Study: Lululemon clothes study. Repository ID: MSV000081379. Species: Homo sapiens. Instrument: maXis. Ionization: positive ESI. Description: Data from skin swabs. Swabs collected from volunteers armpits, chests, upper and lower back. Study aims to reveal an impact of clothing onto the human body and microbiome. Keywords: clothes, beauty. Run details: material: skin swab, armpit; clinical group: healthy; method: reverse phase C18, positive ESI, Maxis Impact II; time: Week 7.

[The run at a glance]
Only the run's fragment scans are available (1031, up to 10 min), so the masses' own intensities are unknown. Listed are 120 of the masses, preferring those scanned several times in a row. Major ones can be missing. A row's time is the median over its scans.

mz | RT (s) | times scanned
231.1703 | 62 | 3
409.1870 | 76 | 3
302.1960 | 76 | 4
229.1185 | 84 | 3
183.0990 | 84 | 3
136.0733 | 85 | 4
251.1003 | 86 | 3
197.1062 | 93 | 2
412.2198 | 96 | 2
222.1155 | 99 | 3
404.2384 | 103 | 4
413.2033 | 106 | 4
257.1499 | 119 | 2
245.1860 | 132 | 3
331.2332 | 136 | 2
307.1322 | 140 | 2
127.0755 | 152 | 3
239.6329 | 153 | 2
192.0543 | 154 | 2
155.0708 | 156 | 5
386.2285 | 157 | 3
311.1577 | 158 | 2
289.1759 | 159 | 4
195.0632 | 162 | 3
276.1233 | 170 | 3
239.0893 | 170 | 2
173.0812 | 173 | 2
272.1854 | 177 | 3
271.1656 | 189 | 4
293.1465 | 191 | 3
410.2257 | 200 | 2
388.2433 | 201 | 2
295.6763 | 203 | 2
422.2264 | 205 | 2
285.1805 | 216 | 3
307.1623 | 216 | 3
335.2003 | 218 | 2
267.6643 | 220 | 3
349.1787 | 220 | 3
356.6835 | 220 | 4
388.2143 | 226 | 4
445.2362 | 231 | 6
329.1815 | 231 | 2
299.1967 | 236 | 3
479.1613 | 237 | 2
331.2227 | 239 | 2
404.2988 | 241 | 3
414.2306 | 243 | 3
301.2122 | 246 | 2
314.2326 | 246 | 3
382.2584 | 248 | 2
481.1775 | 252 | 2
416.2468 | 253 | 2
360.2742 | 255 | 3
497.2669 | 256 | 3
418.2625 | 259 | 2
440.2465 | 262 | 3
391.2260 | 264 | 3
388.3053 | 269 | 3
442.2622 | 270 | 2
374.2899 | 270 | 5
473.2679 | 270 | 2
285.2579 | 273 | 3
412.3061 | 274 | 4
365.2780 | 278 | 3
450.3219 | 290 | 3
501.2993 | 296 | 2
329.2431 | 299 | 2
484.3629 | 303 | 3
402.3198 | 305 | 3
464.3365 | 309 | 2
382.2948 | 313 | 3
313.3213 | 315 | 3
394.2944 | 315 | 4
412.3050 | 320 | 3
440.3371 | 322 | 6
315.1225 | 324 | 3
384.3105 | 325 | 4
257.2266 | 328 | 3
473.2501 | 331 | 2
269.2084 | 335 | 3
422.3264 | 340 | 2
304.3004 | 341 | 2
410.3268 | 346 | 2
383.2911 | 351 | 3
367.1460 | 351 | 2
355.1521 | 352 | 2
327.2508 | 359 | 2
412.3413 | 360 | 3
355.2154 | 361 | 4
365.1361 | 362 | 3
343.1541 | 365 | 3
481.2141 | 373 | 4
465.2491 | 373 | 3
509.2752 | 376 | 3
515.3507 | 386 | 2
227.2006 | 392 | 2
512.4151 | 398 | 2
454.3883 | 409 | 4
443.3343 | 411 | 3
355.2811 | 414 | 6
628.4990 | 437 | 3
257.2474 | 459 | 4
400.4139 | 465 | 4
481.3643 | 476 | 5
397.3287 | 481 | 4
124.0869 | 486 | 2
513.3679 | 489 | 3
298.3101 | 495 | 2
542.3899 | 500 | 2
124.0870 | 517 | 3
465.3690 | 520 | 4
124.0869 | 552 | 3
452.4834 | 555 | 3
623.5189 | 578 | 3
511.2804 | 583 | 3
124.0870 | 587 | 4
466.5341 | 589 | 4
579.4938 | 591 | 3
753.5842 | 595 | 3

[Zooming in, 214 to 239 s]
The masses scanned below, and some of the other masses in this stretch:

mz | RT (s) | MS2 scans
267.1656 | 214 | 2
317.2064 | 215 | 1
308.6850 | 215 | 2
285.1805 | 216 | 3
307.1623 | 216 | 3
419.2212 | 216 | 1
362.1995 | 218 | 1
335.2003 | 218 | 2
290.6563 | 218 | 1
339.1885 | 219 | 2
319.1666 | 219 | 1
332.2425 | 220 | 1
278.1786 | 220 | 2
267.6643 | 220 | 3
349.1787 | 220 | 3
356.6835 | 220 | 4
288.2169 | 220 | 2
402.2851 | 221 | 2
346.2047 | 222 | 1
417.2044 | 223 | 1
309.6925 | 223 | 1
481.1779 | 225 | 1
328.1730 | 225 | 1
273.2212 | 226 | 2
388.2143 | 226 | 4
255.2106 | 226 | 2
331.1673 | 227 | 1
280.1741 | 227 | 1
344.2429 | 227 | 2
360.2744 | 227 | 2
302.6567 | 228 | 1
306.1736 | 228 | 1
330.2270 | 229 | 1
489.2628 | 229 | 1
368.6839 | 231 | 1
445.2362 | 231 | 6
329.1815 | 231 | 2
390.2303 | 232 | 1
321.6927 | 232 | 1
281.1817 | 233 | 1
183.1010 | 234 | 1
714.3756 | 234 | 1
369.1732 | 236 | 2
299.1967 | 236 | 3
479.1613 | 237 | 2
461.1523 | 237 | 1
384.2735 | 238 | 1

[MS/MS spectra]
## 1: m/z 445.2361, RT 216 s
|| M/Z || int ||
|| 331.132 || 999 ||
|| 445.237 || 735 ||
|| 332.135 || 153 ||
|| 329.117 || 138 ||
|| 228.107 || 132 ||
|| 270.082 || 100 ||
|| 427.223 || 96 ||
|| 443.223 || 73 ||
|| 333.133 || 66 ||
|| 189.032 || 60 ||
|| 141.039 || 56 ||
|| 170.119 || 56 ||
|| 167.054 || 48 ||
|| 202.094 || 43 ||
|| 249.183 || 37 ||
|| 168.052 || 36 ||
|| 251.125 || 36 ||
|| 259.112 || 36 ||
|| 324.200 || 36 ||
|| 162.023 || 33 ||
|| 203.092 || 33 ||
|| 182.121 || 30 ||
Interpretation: Ranked ion formulas (unconfirmed): C21H37N2O6S+ 0.18.

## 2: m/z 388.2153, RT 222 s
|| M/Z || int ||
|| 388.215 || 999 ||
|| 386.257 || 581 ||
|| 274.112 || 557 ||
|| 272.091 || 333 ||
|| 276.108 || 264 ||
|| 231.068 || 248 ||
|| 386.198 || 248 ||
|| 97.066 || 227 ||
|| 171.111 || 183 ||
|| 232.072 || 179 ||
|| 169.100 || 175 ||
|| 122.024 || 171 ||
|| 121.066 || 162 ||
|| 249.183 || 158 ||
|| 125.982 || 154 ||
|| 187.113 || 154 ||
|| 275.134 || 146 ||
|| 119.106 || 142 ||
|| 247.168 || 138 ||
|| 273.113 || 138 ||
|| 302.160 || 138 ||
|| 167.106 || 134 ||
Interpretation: Tentative composition C19H34NO5S+. A better scan would help confirm this.

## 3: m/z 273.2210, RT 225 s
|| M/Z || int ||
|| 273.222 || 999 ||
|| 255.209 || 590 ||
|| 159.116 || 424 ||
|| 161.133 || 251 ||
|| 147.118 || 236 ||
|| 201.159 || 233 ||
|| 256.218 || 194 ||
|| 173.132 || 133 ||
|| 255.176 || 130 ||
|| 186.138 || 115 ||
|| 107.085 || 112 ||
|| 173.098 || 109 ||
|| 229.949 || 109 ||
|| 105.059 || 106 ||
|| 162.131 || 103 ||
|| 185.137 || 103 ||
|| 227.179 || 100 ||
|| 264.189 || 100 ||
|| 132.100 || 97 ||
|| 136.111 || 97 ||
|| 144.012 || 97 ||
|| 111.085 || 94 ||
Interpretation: Precursor loses H2O to 255.209, C2H6O to 227.179. Fragment formulas: 255.209 C19H27+, 159.116 C12H15+. The ion is C19H29O+.

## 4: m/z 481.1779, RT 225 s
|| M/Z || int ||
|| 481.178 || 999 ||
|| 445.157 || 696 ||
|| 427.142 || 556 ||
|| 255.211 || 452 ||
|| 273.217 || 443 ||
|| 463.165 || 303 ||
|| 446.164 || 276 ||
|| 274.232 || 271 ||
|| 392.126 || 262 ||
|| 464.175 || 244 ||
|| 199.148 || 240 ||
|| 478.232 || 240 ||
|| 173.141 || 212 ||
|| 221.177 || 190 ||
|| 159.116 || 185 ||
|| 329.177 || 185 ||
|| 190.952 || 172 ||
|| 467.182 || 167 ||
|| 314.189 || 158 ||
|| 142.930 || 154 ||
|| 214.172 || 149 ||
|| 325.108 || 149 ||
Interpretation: Precursor loses H2O to 463.165, 2 H2O to 445.157.

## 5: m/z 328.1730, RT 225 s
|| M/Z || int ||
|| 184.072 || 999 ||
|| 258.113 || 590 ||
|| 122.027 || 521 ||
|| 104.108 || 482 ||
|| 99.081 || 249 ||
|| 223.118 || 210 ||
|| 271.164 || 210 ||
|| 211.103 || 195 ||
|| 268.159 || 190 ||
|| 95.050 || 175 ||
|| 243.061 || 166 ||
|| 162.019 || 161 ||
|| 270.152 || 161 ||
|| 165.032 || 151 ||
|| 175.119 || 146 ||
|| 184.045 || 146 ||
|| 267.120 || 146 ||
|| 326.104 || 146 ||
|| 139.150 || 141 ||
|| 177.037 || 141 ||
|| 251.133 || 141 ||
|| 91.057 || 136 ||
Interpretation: Fragments with one fitting formula: 139.150 C10H19+, 104.108 C5H14NO+.

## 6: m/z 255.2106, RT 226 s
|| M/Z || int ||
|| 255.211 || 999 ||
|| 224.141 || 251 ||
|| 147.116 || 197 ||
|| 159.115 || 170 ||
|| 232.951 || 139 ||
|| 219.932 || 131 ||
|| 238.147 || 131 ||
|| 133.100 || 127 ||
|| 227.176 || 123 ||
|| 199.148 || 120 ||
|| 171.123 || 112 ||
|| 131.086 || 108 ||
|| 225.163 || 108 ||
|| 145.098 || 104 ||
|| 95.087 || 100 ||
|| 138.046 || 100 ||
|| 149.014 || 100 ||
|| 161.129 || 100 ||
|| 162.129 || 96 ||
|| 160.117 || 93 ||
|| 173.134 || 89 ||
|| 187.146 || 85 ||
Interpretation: Precursor loses C4H8 to 199.148. The ion is C19H27+. Another ion of the same compound would help confirm this.

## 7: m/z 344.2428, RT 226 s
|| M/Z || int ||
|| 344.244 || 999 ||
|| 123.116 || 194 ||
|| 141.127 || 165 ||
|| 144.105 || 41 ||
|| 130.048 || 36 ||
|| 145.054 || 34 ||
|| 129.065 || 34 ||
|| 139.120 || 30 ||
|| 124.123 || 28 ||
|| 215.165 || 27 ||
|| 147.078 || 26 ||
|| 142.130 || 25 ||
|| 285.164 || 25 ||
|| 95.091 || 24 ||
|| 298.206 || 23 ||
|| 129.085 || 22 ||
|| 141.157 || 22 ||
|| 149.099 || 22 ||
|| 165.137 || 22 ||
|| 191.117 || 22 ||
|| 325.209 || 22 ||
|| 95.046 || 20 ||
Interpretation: A weak lead: CAR 11:1;O, C18H33NO5, [M+H]+. A better scan would help confirm this.

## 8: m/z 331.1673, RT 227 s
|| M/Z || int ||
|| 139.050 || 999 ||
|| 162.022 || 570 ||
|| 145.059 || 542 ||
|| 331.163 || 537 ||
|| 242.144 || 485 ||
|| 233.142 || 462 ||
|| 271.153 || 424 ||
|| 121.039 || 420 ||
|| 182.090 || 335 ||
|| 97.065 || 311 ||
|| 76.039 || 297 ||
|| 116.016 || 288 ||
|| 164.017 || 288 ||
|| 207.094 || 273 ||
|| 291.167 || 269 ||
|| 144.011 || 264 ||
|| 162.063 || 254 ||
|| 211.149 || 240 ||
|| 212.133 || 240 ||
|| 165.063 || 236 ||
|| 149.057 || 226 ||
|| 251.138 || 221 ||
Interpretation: Fragments with one fitting formula: 145.059 C5H9N2O3+, 76.039 C2H6NO2+.

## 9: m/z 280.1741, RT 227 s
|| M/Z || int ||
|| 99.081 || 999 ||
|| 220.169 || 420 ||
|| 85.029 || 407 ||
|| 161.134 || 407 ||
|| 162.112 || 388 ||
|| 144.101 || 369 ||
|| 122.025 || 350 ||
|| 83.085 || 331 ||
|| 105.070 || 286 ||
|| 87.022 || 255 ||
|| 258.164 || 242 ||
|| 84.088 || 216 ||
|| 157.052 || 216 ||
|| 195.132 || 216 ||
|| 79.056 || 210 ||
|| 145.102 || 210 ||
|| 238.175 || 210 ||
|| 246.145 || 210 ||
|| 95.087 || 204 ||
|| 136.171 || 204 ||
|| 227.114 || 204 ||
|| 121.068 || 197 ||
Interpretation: Fragments with one fitting formula: 95.087 C7H11+, 83.085 C6H11+, 79.056 C6H7+. Ranked ion formulas (unconfirmed): C12H26NO6+ 0.31.

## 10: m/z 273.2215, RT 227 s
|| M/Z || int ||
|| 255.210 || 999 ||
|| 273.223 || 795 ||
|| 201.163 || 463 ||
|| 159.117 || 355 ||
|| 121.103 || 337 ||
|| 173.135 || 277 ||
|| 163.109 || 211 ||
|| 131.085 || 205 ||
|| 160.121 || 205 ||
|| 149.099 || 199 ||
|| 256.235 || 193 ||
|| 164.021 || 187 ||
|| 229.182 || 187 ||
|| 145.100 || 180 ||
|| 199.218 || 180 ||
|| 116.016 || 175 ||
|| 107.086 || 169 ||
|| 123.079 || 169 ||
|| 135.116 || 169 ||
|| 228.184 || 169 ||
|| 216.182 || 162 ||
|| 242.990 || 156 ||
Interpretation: Precursor loses H2O to 255.210. Fragments: 255.210 C19H27+, 201.163 C15H21+, 159.117 C12H15+. The ion is C19H29O+.

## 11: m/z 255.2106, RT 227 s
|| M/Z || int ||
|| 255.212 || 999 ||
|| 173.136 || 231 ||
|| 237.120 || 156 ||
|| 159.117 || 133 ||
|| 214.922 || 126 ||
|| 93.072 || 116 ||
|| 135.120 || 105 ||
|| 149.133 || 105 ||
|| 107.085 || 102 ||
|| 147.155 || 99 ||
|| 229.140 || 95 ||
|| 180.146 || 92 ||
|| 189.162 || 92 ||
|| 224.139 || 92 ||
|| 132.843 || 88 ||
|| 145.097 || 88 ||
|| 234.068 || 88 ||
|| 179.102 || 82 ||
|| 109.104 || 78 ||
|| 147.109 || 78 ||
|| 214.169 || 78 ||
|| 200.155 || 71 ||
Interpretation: Tentative composition C19H27+. Another ion of the same compound would help confirm this.

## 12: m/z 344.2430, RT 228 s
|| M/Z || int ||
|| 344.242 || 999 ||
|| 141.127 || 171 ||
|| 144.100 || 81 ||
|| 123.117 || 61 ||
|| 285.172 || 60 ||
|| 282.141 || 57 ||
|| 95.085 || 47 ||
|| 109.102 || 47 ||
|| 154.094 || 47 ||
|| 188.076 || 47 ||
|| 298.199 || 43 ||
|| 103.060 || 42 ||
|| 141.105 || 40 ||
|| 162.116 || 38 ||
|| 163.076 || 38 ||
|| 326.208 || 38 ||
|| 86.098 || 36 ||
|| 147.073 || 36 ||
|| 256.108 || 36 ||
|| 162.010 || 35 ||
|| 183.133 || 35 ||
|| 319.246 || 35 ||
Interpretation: Precursor loses C2H6O to 298.199, C3H9N to 285.172. Tentative composition C18H34NO5+. A better scan would help confirm this.

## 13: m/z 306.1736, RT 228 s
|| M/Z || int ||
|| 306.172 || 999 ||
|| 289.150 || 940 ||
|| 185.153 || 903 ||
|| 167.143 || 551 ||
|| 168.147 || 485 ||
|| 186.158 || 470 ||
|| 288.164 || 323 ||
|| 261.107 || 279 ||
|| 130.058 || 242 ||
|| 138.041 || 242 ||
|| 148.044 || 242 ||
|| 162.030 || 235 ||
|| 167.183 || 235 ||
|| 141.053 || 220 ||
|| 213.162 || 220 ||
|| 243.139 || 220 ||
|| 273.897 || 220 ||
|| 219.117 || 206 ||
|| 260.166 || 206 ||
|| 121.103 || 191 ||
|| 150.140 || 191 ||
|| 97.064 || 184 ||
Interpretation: Precursor loses NH3 to 289.150, H2O to 288.164.

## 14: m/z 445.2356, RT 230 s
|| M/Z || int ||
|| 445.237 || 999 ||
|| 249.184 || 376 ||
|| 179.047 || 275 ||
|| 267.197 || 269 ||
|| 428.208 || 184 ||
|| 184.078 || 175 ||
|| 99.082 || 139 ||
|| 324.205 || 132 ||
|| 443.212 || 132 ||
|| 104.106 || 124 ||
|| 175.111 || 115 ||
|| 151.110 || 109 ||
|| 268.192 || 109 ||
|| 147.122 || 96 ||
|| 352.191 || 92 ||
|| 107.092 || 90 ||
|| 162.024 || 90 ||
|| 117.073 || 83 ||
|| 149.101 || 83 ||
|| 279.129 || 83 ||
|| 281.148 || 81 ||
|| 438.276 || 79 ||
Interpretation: Precursor loses NH3 to 428.208. Ion C21H37N2O6S+, likely [M+H]+ of C21H36N2O6S; structure open. A better scan would help confirm this.

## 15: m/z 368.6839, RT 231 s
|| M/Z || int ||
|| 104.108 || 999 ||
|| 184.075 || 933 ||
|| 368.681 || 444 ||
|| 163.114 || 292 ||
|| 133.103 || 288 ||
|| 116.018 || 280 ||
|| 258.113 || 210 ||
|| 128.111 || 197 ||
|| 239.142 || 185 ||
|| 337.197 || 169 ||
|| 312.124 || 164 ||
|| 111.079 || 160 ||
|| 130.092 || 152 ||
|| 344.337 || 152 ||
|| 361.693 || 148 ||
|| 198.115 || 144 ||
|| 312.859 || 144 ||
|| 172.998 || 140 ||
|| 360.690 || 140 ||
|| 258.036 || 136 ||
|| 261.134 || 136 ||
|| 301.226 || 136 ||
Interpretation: Fragments with one fitting formula: 104.108 C5H14NO+.

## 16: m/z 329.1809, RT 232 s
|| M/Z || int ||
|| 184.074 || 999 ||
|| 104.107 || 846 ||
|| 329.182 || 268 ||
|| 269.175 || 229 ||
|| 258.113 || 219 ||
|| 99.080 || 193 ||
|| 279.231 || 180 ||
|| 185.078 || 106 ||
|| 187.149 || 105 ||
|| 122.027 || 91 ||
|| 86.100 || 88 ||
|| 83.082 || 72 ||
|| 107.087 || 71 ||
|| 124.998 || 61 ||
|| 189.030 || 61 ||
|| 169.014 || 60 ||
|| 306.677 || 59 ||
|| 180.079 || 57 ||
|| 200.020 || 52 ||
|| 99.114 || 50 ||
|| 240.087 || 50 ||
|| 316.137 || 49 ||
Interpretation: Fragments with one fitting formula: 107.087 C8H11+, 104.107 C5H14NO+.

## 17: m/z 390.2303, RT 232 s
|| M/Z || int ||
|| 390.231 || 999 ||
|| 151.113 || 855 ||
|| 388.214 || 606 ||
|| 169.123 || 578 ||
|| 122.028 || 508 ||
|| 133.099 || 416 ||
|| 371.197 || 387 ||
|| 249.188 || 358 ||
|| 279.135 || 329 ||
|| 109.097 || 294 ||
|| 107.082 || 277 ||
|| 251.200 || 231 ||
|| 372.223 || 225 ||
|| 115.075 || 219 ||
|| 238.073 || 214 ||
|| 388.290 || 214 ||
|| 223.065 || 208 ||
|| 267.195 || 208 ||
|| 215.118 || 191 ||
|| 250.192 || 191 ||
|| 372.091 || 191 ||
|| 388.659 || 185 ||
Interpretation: Precursor loses H2O to 372.223. Ion C19H36NO5S+, likely [M+H]+ of C19H35NO5S; structure open. A better scan would help confirm this.

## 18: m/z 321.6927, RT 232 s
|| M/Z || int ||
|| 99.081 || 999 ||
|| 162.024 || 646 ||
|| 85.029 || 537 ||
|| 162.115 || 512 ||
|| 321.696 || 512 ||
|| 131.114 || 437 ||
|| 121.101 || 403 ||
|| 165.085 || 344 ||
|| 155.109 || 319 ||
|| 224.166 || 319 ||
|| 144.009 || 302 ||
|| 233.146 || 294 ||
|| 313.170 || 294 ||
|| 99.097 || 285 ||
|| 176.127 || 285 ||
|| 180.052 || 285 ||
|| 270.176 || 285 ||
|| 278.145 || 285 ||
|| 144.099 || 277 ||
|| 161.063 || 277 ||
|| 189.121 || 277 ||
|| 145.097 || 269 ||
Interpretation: Fragments with one fitting formula: 85.029 C4H5O2+.

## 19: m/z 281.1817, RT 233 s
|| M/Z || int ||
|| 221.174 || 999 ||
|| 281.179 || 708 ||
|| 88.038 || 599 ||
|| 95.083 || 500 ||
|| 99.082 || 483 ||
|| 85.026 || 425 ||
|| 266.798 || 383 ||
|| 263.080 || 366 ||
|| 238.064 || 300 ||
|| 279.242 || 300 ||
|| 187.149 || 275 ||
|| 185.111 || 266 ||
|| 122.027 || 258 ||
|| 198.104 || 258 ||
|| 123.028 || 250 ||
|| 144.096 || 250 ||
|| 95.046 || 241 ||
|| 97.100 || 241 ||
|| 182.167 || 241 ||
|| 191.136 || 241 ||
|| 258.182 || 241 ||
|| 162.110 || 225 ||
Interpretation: Fragments with one fitting formula: 97.100 C7H13+, 88.038 C3H6NO2+.

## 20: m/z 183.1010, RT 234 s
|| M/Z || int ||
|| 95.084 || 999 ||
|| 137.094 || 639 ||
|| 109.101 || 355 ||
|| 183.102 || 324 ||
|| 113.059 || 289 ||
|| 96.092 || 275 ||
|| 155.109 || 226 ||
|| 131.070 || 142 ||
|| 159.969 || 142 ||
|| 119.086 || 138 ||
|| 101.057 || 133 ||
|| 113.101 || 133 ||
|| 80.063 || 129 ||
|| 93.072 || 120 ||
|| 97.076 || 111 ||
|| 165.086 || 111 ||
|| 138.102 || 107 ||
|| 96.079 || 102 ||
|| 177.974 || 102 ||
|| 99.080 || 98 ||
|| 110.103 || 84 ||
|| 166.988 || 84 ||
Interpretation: Fragments: 137.094 C9H13O+, 109.101 C8H13+, 95.084 C7H11+. The ion is C10H15O3+.

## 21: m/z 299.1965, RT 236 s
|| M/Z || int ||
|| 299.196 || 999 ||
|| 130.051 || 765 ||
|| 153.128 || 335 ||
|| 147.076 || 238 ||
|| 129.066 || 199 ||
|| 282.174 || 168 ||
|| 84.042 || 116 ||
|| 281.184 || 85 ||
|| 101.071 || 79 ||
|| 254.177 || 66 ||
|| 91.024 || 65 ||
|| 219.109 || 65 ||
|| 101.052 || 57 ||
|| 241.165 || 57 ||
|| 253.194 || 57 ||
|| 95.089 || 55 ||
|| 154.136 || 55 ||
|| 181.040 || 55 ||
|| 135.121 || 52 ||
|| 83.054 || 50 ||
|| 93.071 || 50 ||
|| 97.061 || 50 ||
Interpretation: Precursor loses H2O to 281.184. Fragment formulas: 153.128 C10H17O+, 147.076 C5H11N2O3+, 130.051 C5H8NO3+. Ion C15H27N2O4+, likely [M+H]+ of C15H26N2O4; structure open. Class: Carboxylic acids and derivatives.

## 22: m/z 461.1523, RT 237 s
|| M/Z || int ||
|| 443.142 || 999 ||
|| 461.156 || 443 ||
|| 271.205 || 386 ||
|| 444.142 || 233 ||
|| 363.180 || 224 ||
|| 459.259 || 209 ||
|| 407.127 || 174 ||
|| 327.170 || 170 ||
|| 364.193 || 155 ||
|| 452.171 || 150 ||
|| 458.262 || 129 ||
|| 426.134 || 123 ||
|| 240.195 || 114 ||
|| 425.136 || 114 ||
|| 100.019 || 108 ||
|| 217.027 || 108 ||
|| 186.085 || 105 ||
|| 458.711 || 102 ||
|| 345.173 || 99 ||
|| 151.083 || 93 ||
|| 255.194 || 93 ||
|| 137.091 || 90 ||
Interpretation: Precursor loses H2O to 443.142.

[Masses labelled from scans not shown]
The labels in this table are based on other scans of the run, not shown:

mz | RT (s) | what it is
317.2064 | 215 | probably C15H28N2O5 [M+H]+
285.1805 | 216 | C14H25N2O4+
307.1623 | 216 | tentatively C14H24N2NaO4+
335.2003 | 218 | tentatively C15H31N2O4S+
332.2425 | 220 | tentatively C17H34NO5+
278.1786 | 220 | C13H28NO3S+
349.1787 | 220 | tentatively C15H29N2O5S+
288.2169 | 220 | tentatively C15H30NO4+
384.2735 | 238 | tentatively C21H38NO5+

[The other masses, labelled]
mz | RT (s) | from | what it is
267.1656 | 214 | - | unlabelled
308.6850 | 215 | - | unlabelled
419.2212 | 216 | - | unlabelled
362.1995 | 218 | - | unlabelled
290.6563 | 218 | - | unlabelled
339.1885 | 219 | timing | probably [M+Na]+ of the molecule that gives 317.2064 (C15H28N2O5)
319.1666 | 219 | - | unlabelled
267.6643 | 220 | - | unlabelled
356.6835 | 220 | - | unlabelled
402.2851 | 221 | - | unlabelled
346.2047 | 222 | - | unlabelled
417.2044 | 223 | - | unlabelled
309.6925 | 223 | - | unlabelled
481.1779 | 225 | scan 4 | unlabelled
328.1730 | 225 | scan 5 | unlabelled
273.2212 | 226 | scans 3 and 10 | probably C19H29O+
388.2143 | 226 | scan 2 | tentatively C19H34NO5S+
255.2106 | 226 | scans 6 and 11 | probably C19H27+
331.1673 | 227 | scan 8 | unlabelled
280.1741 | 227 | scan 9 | unlabelled
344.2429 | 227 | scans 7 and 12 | tentatively CAR 11:1;O, C18H33NO5 [M+H]+
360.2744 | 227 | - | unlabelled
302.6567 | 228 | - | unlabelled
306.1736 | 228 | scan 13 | unlabelled
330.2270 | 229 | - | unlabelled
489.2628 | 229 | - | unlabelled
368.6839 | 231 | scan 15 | unlabelled
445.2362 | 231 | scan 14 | probably C21H36N2O6S [M+H]+
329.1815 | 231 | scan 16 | unlabelled
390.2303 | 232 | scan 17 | probably C19H35NO5S [M+H]+
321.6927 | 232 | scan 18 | unlabelled
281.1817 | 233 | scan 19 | unlabelled
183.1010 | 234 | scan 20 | C10H15O3+
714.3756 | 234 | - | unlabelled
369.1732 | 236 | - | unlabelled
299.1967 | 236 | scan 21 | probably C15H26N2O4 [M+H]+
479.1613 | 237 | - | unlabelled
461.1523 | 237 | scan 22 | unlabelled

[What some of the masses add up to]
- At 215 s, 2 masses probably come from one molecule, C15H28N2O5: 317.2064 [M+H]+ and 339.1885 [M+Na]+.